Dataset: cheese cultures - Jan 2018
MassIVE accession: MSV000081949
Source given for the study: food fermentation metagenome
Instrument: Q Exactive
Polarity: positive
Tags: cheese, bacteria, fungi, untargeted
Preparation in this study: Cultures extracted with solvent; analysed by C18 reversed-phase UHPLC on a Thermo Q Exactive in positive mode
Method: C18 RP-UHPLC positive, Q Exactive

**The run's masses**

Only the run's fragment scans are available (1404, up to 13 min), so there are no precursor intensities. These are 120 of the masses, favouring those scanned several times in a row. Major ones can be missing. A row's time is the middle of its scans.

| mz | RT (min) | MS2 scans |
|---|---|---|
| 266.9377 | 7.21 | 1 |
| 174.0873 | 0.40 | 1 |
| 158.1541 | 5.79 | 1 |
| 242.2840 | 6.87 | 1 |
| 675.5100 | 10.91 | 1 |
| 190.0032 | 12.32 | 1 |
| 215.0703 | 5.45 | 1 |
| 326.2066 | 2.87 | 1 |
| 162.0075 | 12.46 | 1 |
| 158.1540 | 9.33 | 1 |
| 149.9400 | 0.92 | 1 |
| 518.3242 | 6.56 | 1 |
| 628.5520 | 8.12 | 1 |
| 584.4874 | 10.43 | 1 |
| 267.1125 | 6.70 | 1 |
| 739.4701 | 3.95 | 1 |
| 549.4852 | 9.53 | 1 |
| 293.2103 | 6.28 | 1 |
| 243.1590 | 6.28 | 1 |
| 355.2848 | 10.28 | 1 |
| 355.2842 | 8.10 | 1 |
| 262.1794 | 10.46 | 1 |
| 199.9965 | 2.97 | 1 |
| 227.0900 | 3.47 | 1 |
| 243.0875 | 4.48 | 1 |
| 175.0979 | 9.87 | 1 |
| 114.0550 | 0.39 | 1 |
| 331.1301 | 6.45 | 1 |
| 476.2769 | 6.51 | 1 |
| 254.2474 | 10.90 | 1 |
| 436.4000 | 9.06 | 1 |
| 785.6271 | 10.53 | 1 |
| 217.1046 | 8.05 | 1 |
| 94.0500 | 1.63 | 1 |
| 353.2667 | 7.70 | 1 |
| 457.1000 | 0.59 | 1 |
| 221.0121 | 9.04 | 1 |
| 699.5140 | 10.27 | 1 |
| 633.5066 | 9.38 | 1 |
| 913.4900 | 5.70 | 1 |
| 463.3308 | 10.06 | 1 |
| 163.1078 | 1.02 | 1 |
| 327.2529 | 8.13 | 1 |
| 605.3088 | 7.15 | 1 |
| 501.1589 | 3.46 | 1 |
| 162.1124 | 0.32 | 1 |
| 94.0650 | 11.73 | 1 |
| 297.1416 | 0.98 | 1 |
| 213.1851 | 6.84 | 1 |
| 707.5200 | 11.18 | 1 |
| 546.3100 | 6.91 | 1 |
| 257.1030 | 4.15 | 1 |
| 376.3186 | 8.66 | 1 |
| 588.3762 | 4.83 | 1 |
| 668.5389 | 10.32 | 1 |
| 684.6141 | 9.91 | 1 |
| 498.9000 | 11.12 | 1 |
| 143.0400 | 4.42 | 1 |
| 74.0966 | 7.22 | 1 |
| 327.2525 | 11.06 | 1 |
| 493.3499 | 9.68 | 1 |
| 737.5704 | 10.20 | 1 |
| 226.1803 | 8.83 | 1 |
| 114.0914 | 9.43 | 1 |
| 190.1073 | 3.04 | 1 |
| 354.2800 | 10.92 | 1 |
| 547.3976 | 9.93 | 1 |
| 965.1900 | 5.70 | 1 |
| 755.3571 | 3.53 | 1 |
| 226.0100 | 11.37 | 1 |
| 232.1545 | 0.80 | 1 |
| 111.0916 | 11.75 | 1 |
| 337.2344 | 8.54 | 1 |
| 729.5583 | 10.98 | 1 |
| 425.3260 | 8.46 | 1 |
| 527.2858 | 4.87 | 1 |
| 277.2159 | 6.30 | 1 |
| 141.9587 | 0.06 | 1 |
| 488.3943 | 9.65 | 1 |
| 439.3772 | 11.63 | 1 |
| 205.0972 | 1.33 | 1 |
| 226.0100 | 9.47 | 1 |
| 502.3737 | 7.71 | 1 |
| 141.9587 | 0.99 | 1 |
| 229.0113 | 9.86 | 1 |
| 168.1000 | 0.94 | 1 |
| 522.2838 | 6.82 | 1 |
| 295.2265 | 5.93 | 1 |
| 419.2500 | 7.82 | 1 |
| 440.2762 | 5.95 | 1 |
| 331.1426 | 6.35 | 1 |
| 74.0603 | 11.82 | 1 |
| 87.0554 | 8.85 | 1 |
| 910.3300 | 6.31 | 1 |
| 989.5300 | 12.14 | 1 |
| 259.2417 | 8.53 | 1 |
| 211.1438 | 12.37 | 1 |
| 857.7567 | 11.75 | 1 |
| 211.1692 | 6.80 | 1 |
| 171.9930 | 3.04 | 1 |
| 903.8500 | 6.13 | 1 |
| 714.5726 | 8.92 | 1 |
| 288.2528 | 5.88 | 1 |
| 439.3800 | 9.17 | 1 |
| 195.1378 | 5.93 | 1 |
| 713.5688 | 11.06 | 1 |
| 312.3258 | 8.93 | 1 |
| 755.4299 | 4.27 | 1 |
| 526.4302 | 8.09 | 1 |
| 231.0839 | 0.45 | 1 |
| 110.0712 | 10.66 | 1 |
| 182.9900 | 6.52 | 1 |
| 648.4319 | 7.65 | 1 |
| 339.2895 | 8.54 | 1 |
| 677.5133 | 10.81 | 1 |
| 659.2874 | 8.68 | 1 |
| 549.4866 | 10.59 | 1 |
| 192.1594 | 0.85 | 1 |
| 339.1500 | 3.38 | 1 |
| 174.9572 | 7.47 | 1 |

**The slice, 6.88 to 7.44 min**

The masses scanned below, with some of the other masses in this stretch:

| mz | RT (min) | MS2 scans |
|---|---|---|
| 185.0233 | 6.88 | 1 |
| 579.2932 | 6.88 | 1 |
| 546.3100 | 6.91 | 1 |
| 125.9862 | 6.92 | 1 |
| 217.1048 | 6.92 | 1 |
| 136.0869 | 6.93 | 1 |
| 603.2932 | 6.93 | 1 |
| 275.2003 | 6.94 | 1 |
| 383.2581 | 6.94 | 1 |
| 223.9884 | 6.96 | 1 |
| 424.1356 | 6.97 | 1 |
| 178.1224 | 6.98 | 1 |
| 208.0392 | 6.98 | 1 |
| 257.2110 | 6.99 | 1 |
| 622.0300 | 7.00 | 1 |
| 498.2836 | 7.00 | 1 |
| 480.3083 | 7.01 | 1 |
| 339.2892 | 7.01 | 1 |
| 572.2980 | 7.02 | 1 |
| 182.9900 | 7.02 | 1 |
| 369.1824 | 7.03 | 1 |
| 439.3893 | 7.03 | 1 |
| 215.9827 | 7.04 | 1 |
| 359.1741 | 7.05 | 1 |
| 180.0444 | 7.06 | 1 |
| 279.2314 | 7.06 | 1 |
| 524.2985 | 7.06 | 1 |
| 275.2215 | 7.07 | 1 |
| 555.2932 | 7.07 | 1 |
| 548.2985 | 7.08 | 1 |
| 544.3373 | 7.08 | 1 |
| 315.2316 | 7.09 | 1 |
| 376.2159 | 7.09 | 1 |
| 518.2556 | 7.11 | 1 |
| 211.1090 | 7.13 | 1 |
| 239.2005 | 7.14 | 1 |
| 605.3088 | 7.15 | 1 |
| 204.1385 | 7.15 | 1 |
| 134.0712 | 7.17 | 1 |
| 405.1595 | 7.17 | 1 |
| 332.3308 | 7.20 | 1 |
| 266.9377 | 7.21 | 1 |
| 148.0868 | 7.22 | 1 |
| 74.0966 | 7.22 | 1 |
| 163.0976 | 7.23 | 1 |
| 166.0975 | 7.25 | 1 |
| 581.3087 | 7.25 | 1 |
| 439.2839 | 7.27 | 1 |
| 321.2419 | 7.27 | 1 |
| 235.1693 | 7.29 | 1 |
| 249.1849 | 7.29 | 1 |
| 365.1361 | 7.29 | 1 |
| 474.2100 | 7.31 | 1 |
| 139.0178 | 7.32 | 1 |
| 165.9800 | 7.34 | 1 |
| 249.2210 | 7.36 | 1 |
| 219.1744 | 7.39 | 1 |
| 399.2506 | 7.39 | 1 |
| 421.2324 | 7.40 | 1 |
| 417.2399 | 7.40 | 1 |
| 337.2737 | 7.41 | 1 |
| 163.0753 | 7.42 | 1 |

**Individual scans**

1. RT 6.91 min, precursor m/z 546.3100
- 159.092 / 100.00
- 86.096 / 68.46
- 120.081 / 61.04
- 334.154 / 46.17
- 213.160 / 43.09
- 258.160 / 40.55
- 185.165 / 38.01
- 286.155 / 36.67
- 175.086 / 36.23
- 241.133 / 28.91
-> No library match. No formula scored well. Low-mass fragments fit 159.092 C10H11N2+, 120.081 C8H10N+, 86.096 C5H12N+.

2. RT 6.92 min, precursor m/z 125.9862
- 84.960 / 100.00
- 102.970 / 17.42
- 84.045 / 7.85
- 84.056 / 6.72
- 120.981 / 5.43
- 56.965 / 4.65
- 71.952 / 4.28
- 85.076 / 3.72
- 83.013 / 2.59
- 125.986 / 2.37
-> Reads as calcium adduct ion (CaC3H4NO2+).

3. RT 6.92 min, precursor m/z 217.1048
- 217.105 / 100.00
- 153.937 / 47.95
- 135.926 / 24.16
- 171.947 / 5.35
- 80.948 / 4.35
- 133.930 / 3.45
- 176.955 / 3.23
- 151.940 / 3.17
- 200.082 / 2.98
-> Likely inorganic or metal-containing ion.

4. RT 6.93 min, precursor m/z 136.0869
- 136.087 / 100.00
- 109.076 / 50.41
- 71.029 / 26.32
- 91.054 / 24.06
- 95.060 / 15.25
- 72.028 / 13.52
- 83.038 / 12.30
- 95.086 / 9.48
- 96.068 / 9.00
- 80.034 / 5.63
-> Composition C7H10N3+; not identified further.

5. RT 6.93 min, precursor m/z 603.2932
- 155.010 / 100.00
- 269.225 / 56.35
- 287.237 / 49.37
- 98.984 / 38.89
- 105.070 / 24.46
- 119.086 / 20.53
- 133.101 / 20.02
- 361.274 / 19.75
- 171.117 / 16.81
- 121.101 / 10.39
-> Best ion formula, uncertain: C29H48O11P+.
Fragment ions: 361.274 C23H37O3+ | 287.237 C20H31O+ | 269.225 C20H29+ | 171.117 C13H15+ | 155.010 C3H8O5P+ | 133.101 C10H13+ | 121.101 C9H13+ | 119.086 C9H11+ | 105.070 C8H9+ | 98.984 H4O4P+

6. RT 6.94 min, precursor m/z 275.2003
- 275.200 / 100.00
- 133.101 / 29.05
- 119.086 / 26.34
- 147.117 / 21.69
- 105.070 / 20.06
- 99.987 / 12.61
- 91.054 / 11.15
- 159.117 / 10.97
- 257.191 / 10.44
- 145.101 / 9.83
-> Level 4: C18H27O2+.
Fragment ions: 275.200 C18H27O2+ precursor | 257.191 C18H25O+ | 159.117 C12H15+ | 147.117 C11H15+ | 145.101 C11H13+ | 133.101 C10H13+ | 119.086 C9H11+ | 105.070 C8H9+ | 91.054 C7H7+

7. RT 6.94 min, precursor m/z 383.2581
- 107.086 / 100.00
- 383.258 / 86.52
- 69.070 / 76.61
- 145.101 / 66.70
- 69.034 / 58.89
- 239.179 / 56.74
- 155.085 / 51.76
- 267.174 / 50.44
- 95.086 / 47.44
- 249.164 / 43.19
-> Composition C25H35O3+; not identified further.
Fragment ions: 383.258 C25H35O3+ precursor | 267.174 C19H23O+ | 249.164 C19H21+ | 239.179 C18H23+ | 155.085 C12H11+ | 145.101 C11H13+ | 107.086 C8H11+ | 95.086 C7H11+ | 69.070 C5H9+ | 69.034 C4H5O+

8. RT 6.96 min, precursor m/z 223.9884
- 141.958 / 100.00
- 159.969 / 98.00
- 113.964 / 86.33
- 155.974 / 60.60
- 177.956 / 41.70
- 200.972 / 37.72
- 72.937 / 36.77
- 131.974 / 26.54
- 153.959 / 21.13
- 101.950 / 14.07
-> Likely inorganic or metal-containing ion.

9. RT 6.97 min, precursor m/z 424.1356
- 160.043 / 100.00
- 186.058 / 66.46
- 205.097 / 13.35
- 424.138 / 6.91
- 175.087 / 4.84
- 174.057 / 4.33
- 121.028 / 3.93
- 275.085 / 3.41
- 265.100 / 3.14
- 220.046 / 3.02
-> Ion C19H26N3O4S2+, likely [M+H]+ of C19H25N3O4S2; structure open.
Fragment ions: 424.138 C19H26N3O4S2+ precursor | 205.097 C11H13N2O2+ | 186.058 C8H12NO2S+ | 175.087 C10H11N2O+ | 160.043 C6H10NO2S+

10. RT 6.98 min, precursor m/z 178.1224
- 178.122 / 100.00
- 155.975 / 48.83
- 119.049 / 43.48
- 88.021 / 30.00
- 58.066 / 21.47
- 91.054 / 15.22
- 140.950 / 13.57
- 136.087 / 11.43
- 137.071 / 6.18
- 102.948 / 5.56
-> Composition C11H16NO+; not identified further.

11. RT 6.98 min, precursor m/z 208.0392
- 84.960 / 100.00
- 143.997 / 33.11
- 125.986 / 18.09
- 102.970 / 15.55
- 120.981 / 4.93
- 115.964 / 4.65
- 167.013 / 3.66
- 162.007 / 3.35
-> Reads as calcium adduct ion (CaC7H10N3O2+).

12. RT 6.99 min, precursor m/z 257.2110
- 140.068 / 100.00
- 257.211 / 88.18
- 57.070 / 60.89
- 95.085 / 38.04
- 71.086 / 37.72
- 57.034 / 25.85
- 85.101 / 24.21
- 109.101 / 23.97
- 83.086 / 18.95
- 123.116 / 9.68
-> Tentatively the lipid MG 12:0 (C15H30O4, [M+H-H2O]+).
Fragment ions: 257.211 C15H29O3+ precursor | 123.116 C9H15+ | 109.101 C8H13+ | 95.085 C7H11+ | 85.101 C6H13+ | 83.086 C6H11+ | 71.086 C5H11+ | 57.070 C4H9+ | 57.034 C3H5O+

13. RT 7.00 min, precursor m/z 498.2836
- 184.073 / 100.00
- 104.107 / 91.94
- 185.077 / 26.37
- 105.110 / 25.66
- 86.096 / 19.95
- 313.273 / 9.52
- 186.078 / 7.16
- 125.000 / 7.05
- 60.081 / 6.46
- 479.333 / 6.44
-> Likely the lipid LPS 16:0 (C22H44NO9P, [M+H]+).
Fragment ions: 313.273 C19H37O3+ | 184.073 C5H15NO4P+ | 125.000 C2H6O4P+ | 104.107 C5H14NO+ | 86.096 C5H12N+ | 60.081 C3H10N+

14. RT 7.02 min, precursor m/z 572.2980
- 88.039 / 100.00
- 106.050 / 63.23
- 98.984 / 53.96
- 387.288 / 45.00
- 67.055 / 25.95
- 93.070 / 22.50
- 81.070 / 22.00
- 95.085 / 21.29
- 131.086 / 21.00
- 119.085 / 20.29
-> Tentatively the lipid LPS 22:5 (C28H46NO9P, [M+H]+).
Fragment ions: 387.288 C25H39O3+ | 131.086 C10H11+ | 119.085 C9H11+ | 106.050 C3H8NO3+ | 98.984 H4O4P+ | 95.085 C7H11+ | 93.070 C7H9+ | 88.039 C3H6NO2+ | 81.070 C6H9+ | 67.055 C5H7+

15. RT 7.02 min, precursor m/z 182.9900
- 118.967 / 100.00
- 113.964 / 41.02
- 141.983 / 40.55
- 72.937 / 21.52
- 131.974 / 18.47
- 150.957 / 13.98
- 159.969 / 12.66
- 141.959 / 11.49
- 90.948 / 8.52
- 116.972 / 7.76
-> Likely inorganic or metal-containing ion.

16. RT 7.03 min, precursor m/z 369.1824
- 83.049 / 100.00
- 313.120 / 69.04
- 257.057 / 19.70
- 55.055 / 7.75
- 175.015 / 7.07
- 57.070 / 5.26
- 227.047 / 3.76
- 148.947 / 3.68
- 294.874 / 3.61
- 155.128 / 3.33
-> Best ion formula, uncertain: C19H30O5P+.
Ranked candidates for C19H29O5P [M+H]+: CC(C)(C)c1ccc(OP2(=O)OCC3(COC3)CO2)c(C(C)(C)C)c1 (in silico) 0.14 | something else 0.86
Fragment ions: 313.120 C15H22O5P+ | 257.057 C11H14O5P+ | 175.015 C6H8O4P+ | 83.049 C5H7O+ | 57.070 C4H9+ | 55.055 C4H7+

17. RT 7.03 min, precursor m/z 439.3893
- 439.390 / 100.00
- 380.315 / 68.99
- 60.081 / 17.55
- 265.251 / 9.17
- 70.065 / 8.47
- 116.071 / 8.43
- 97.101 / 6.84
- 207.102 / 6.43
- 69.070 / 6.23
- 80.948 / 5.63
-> Best ion formula, uncertain: C26H51N2O3+. Another ion of the same compound would help confirm this.
Fragment ions: 439.390 C26H51N2O3+ precursor | 380.315 C23H42NO3+ | 207.102 C12H15O3+ | 116.071 C5H10NO2+ | 97.101 C7H13+ | 70.065 C4H8N+ | 69.070 C5H9+ | 60.081 C3H10N+

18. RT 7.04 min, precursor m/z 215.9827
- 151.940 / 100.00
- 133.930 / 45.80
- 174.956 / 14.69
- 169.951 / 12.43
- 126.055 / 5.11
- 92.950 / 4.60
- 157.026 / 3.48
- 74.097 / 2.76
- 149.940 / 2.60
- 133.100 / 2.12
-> Likely inorganic or metal-containing ion.

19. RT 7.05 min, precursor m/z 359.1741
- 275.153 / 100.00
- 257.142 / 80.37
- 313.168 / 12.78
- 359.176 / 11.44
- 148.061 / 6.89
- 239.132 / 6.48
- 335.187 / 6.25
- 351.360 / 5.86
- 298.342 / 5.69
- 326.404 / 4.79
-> Likely metal adduct ion.

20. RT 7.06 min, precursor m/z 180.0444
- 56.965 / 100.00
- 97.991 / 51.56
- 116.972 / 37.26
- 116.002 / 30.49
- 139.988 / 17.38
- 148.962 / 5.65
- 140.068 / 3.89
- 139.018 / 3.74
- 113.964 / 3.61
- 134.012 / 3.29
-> Reads as calcium adduct ion (CaC6H10N3O+).

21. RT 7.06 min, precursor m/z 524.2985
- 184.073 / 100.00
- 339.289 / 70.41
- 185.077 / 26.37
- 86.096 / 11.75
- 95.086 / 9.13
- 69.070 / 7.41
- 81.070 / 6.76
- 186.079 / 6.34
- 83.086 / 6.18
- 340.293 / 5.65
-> Ion C24H47NO9P+, likely [M+H]+ of C24H46NO9P; structure open. Class: Glycerophospholipids.
Fragment ions: 339.289 C21H39O3+ | 184.073 C5H15NO4P+ | 95.086 C7H11+ | 86.096 C5H12N+ | 83.086 C6H11+ | 81.070 C6H9+ | 69.070 C5H9+

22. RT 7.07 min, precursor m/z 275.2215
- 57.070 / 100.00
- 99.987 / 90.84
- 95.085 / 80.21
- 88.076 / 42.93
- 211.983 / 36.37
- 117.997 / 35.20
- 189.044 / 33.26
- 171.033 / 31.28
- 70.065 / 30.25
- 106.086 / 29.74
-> Elutes with scan 12, and together they fit one molecule, C15H30O4, as [M+H-H2O]+ there and [M+H]+ here. Without that clue: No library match. No formula scored well. Low-mass fragments fit 70.065 C4H8N+, 57.070 C4H9+.

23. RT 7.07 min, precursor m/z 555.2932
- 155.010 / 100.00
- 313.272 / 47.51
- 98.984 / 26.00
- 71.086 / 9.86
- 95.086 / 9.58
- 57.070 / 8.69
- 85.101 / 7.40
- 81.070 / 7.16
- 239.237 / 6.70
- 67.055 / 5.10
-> Tentatively the lipid LPI 16:0 (C25H49O12P, [M+H-H2O]+).
Fragment ions: 313.272 C19H37O3+ | 239.237 C16H31O+ | 155.010 C3H8O5P+ | 98.984 H4O4P+ | 95.086 C7H11+ | 85.101 C6H13+ | 81.070 C6H9+ | 71.086 C5H11+ | 67.055 C5H7+ | 57.070 C4H9+

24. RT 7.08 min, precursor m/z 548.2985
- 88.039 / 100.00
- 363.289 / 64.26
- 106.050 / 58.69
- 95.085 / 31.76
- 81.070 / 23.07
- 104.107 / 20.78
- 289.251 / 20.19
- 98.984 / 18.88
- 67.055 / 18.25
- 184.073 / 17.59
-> Tentatively the lipid LPS 20:3 (C26H46NO9P, [M+H]+).
Fragment ions: 363.289 C23H39O3+ | 184.073 C5H15NO4P+ | 106.050 C3H8NO3+ | 104.107 C5H14NO+ | 98.984 H4O4P+ | 95.085 C7H11+ | 88.039 C3H6NO2+ | 81.070 C6H9+ | 67.055 C5H7+

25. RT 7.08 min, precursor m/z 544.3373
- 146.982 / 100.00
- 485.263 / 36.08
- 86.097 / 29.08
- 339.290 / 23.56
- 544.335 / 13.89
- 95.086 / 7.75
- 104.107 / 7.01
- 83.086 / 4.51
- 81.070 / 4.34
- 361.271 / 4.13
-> Ion C26H52NNaO7P+, likely [M+Na]+ of C26H52NO7P; structure open. Class: Glycerophospholipids.
Fragment ions: 544.335 C26H52NNaO7P+ precursor | 485.263 C23H43NaO7P+ | 361.271 C21H38NaO3+ | 339.290 C21H39O3+ | 146.982 C2H5NaO4P+ | 104.107 C5H14NO+ | 95.086 C7H11+ | 86.097 C5H12N+ | 83.086 C6H11+ | 81.070 C6H9+

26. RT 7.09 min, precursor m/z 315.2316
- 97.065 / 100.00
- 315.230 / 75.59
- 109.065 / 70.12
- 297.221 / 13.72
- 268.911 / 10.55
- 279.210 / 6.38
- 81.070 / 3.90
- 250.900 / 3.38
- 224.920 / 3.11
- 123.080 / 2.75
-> [M+H]+ of C21H30O2, probably progesterone, CC(=O)C1CCC2C3CCC4=CC(=O)CCC4(C)C3CCC12C. Class: Steroids and steroid derivatives.
Ranked candidates for C21H30O2 [M+H]+: progesterone, CC(=O)C1CCC2C3CCC4=CC(=O)CCC4(C)C3CCC12C 0.87 | something else 0.13
Fragment ions: 315.230 C21H31O2+ precursor | 297.221 C21H29O+ | 279.210 C21H27+ | 109.065 C7H9O+ | 97.065 C6H9O+

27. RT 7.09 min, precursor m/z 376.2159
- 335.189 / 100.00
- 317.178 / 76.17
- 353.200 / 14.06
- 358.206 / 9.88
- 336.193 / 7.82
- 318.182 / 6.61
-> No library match. Formula candidates: C18H34NO5S+, score 0.36.

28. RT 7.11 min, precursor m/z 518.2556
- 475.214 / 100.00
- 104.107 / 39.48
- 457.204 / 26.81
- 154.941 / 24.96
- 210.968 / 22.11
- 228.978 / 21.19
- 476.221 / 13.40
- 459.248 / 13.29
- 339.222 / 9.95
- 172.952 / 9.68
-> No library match. No formula scored well. Low-mass fragments fit 104.107 C5H14NO+.

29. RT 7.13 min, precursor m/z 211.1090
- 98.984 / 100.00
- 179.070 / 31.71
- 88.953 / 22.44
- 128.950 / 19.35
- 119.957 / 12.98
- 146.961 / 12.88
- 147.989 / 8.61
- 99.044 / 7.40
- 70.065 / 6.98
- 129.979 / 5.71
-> Best ion formula, uncertain: C8H20O4P+. Class: Organic phosphoric acids and derivatives.
Ranked candidates for C8H19O4P [M+H]+: Di-n-butyl phosphate, CCCCOP(=O)(O)OCCCC 0.15 | Octyl dihydrogen phosphate, CCCCCCCCOP(=O)(O)O 0.04 | something else 0.81
Fragment ions: 98.984 H4O4P+

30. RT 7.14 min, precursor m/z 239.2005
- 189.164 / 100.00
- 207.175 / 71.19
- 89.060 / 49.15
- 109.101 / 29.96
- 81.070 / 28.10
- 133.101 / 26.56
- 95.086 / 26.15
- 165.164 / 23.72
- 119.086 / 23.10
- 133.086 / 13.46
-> Composition C15H27O2+; not identified further.
Fragment ions: 207.175 C14H23O+ | 189.164 C14H21+ | 165.164 C12H21+ | 119.086 C9H11+ | 109.101 C8H13+ | 95.086 C7H11+ | 81.070 C6H9+

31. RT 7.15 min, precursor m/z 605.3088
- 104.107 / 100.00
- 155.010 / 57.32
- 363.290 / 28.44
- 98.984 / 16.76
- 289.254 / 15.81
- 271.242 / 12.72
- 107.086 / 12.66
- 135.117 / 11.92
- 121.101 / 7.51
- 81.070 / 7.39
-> Best ion formula, uncertain: C29H50O11P+.
Fragment ions: 363.290 C23H39O3+ | 289.254 C20H33O+ | 271.242 C20H31+ | 155.010 C3H8O5P+ | 135.117 C10H15+ | 121.101 C9H13+ | 107.086 C8H11+ | 98.984 H4O4P+ | 81.070 C6H9+

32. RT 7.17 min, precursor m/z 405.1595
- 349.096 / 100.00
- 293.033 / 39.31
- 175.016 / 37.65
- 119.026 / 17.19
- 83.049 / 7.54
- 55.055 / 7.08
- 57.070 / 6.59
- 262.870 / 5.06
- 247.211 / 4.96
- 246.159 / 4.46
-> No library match. No formula scored well. Precursor loses C4H8 to 349.096. Low-mass fragments fit 83.049 C5H7O+, 57.070 C4H9+, 55.055 C4H7+.

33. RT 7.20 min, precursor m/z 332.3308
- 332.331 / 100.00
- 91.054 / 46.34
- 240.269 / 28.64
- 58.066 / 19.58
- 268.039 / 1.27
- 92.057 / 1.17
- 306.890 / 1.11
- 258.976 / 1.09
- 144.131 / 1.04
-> Composition C23H42N+; not identified further. Class: Benzene and substituted derivatives.
Fragment ions: 332.331 C23H42N+ precursor | 240.269 C16H34N+ | 91.054 C7H7+ | 58.066 C3H8N+

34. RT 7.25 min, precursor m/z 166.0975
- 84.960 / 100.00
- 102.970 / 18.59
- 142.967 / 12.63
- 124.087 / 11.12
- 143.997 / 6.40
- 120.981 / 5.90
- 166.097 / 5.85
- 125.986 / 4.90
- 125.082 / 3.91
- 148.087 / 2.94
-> Best ion formula, uncertain: C8H12N3O+. Another ion of the same compound would help confirm this. Much of the strong signal is not assigned to this ion.

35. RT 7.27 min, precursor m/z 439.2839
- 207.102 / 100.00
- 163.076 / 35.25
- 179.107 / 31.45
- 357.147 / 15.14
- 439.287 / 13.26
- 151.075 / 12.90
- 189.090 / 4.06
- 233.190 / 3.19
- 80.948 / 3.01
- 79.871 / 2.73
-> Formula only (level 4): C28H38O4, [M+H]+.
Fragment ions: 439.287 C28H39O4+ precursor | 207.102 C12H15O3+ | 189.090 C12H13O2+ | 179.107 C11H15O2+ | 163.076 C10H11O2+ | 151.075 C9H11O2+

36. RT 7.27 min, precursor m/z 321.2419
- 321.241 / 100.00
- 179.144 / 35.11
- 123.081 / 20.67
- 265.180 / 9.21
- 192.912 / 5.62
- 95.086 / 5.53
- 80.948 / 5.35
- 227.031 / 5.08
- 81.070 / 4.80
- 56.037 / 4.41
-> Composition C20H33O3+; not identified further.
Fragment ions: 321.241 C20H33O3+ precursor | 265.180 C16H25O3+ | 179.144 C12H19O+ | 123.081 C8H11O+ | 95.086 C7H11+ | 81.070 C6H9+

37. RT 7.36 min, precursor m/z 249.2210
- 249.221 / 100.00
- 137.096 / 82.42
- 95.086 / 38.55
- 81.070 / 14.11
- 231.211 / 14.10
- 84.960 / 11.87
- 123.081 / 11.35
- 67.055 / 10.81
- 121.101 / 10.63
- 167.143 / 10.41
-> Composition C17H29O+; not identified further.
Fragment ions: 249.221 C17H29O+ precursor | 231.211 C17H27+ | 167.143 C11H19O+ | 137.096 C9H13O+ | 123.081 C8H11O+ | 121.101 C9H13+ | 95.086 C7H11+ | 81.070 C6H9+ | 67.055 C5H7+

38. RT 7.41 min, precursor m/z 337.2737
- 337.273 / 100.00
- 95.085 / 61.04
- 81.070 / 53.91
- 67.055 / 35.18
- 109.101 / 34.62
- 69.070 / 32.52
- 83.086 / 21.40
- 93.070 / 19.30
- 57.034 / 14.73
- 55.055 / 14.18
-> Composition C21H37O3+; not identified further.
Fragment ions: 337.273 C21H37O3+ precursor | 109.101 C8H13+ | 95.085 C7H11+ | 93.070 C7H9+ | 83.086 C6H11+ | 81.070 C6H9+ | 69.070 C5H9+ | 67.055 C5H7+ | 57.034 C3H5O+ | 55.055 C4H7+

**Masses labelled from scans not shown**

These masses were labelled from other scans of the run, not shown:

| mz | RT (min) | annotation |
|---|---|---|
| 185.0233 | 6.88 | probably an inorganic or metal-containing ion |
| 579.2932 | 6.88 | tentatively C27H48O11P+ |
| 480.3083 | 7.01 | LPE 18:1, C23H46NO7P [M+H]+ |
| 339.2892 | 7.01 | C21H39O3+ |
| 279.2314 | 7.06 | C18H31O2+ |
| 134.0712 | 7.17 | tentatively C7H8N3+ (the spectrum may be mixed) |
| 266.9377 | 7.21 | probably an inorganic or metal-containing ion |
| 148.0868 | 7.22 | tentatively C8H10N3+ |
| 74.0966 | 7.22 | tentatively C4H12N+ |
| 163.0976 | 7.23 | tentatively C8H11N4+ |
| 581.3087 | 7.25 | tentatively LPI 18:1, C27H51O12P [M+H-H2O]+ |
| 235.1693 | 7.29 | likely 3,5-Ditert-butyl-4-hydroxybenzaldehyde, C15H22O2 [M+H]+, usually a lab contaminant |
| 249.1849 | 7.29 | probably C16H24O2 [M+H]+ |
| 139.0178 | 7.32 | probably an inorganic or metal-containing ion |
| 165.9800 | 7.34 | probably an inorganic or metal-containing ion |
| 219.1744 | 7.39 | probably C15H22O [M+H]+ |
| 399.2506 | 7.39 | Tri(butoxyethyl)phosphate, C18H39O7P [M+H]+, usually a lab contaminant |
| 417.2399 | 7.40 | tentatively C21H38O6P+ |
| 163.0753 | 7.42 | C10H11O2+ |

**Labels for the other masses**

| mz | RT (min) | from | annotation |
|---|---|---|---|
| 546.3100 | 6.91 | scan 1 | unknown |
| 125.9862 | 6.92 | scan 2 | probably a calcium adduct ion |
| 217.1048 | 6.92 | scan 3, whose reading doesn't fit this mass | unknown |
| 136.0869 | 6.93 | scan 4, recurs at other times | probably C7H10N3+ (perhaps background, or a peak's tail) |
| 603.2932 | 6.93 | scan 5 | tentatively C29H48O11P+ |
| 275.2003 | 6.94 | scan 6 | C18H27O2+ |
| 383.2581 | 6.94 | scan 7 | C25H35O3+ |
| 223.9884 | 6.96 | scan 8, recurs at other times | probably an inorganic or metal-containing ion (perhaps background, or a peak's tail) |
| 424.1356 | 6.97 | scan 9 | probably C19H25N3O4S2 [M+H]+ |
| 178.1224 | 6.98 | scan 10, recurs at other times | probably C11H16NO+ (perhaps background, or a peak's tail) |
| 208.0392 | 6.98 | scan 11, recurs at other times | probably a calcium adduct ion (perhaps background, or a peak's tail) |
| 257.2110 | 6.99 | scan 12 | tentatively MG 12:0, C15H30O4 [M+H-H2O]+ |
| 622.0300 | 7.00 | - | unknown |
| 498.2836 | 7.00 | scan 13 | likely LPS 16:0, C22H44NO9P [M+H]+ |
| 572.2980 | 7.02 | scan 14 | tentatively LPS 22:5, C28H46NO9P [M+H]+ |
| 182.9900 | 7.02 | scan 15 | probably an inorganic or metal-containing ion |
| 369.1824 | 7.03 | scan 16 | tentatively C19H30O5P+ |
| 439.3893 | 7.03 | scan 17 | tentatively C26H51N2O3+ |
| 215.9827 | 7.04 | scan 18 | probably an inorganic or metal-containing ion |
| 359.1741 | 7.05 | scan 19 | probably a metal adduct ion |
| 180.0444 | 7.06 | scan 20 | probably a calcium adduct ion |
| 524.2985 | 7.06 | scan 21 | probably C24H46NO9P [M+H]+ |
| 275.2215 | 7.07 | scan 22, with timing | probably [M+H]+ of the molecule that gives 257.2110 (tentatively MG 12:0) |
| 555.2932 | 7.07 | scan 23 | tentatively LPI 16:0, C25H49O12P [M+H-H2O]+ |
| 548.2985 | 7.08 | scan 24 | tentatively LPS 20:3, C26H46NO9P [M+H]+ |
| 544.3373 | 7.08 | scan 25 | probably C26H52NO7P [M+Na]+ |
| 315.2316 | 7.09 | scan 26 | likely progesterone, C21H30O2 [M+H]+ |
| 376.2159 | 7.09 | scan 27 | unknown |
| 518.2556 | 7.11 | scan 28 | unknown |
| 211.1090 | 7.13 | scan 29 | tentatively C8H20O4P+ |
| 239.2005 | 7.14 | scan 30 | C15H27O2+ |
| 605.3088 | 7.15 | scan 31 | tentatively C29H50O11P+ |
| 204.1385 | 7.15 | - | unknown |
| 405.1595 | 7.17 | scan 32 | unknown |
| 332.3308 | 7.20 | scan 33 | C23H42N+ |
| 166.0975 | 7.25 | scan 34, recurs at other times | tentatively C8H12N3O+ (the spectrum may be mixed) (perhaps background, or a peak's tail) |
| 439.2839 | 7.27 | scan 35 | probably C28H38O4 [M+H]+ |
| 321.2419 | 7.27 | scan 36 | C20H33O3+ |
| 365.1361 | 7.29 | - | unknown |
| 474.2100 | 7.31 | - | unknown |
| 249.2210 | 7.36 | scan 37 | C17H29O+ |
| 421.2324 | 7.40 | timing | probably [M+Na]+ of the molecule that gives 399.2506 (Tri(butoxyethyl)phosphate), usually a lab contaminant |
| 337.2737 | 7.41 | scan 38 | C21H37O3+ |

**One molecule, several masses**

- At 6.99 min, 2 masses probably come from one molecule, tentatively MG 12:0 (C15H30O4): 257.2110 [M+H-H2O]+ and 275.2215 [M+H]+.
- At 7.39 min, 2 masses probably come from one molecule, Tri(butoxyethyl)phosphate (C18H39O7P), usually a lab contaminant: 399.2506 [M+H]+ and 421.2324 [M+Na]+.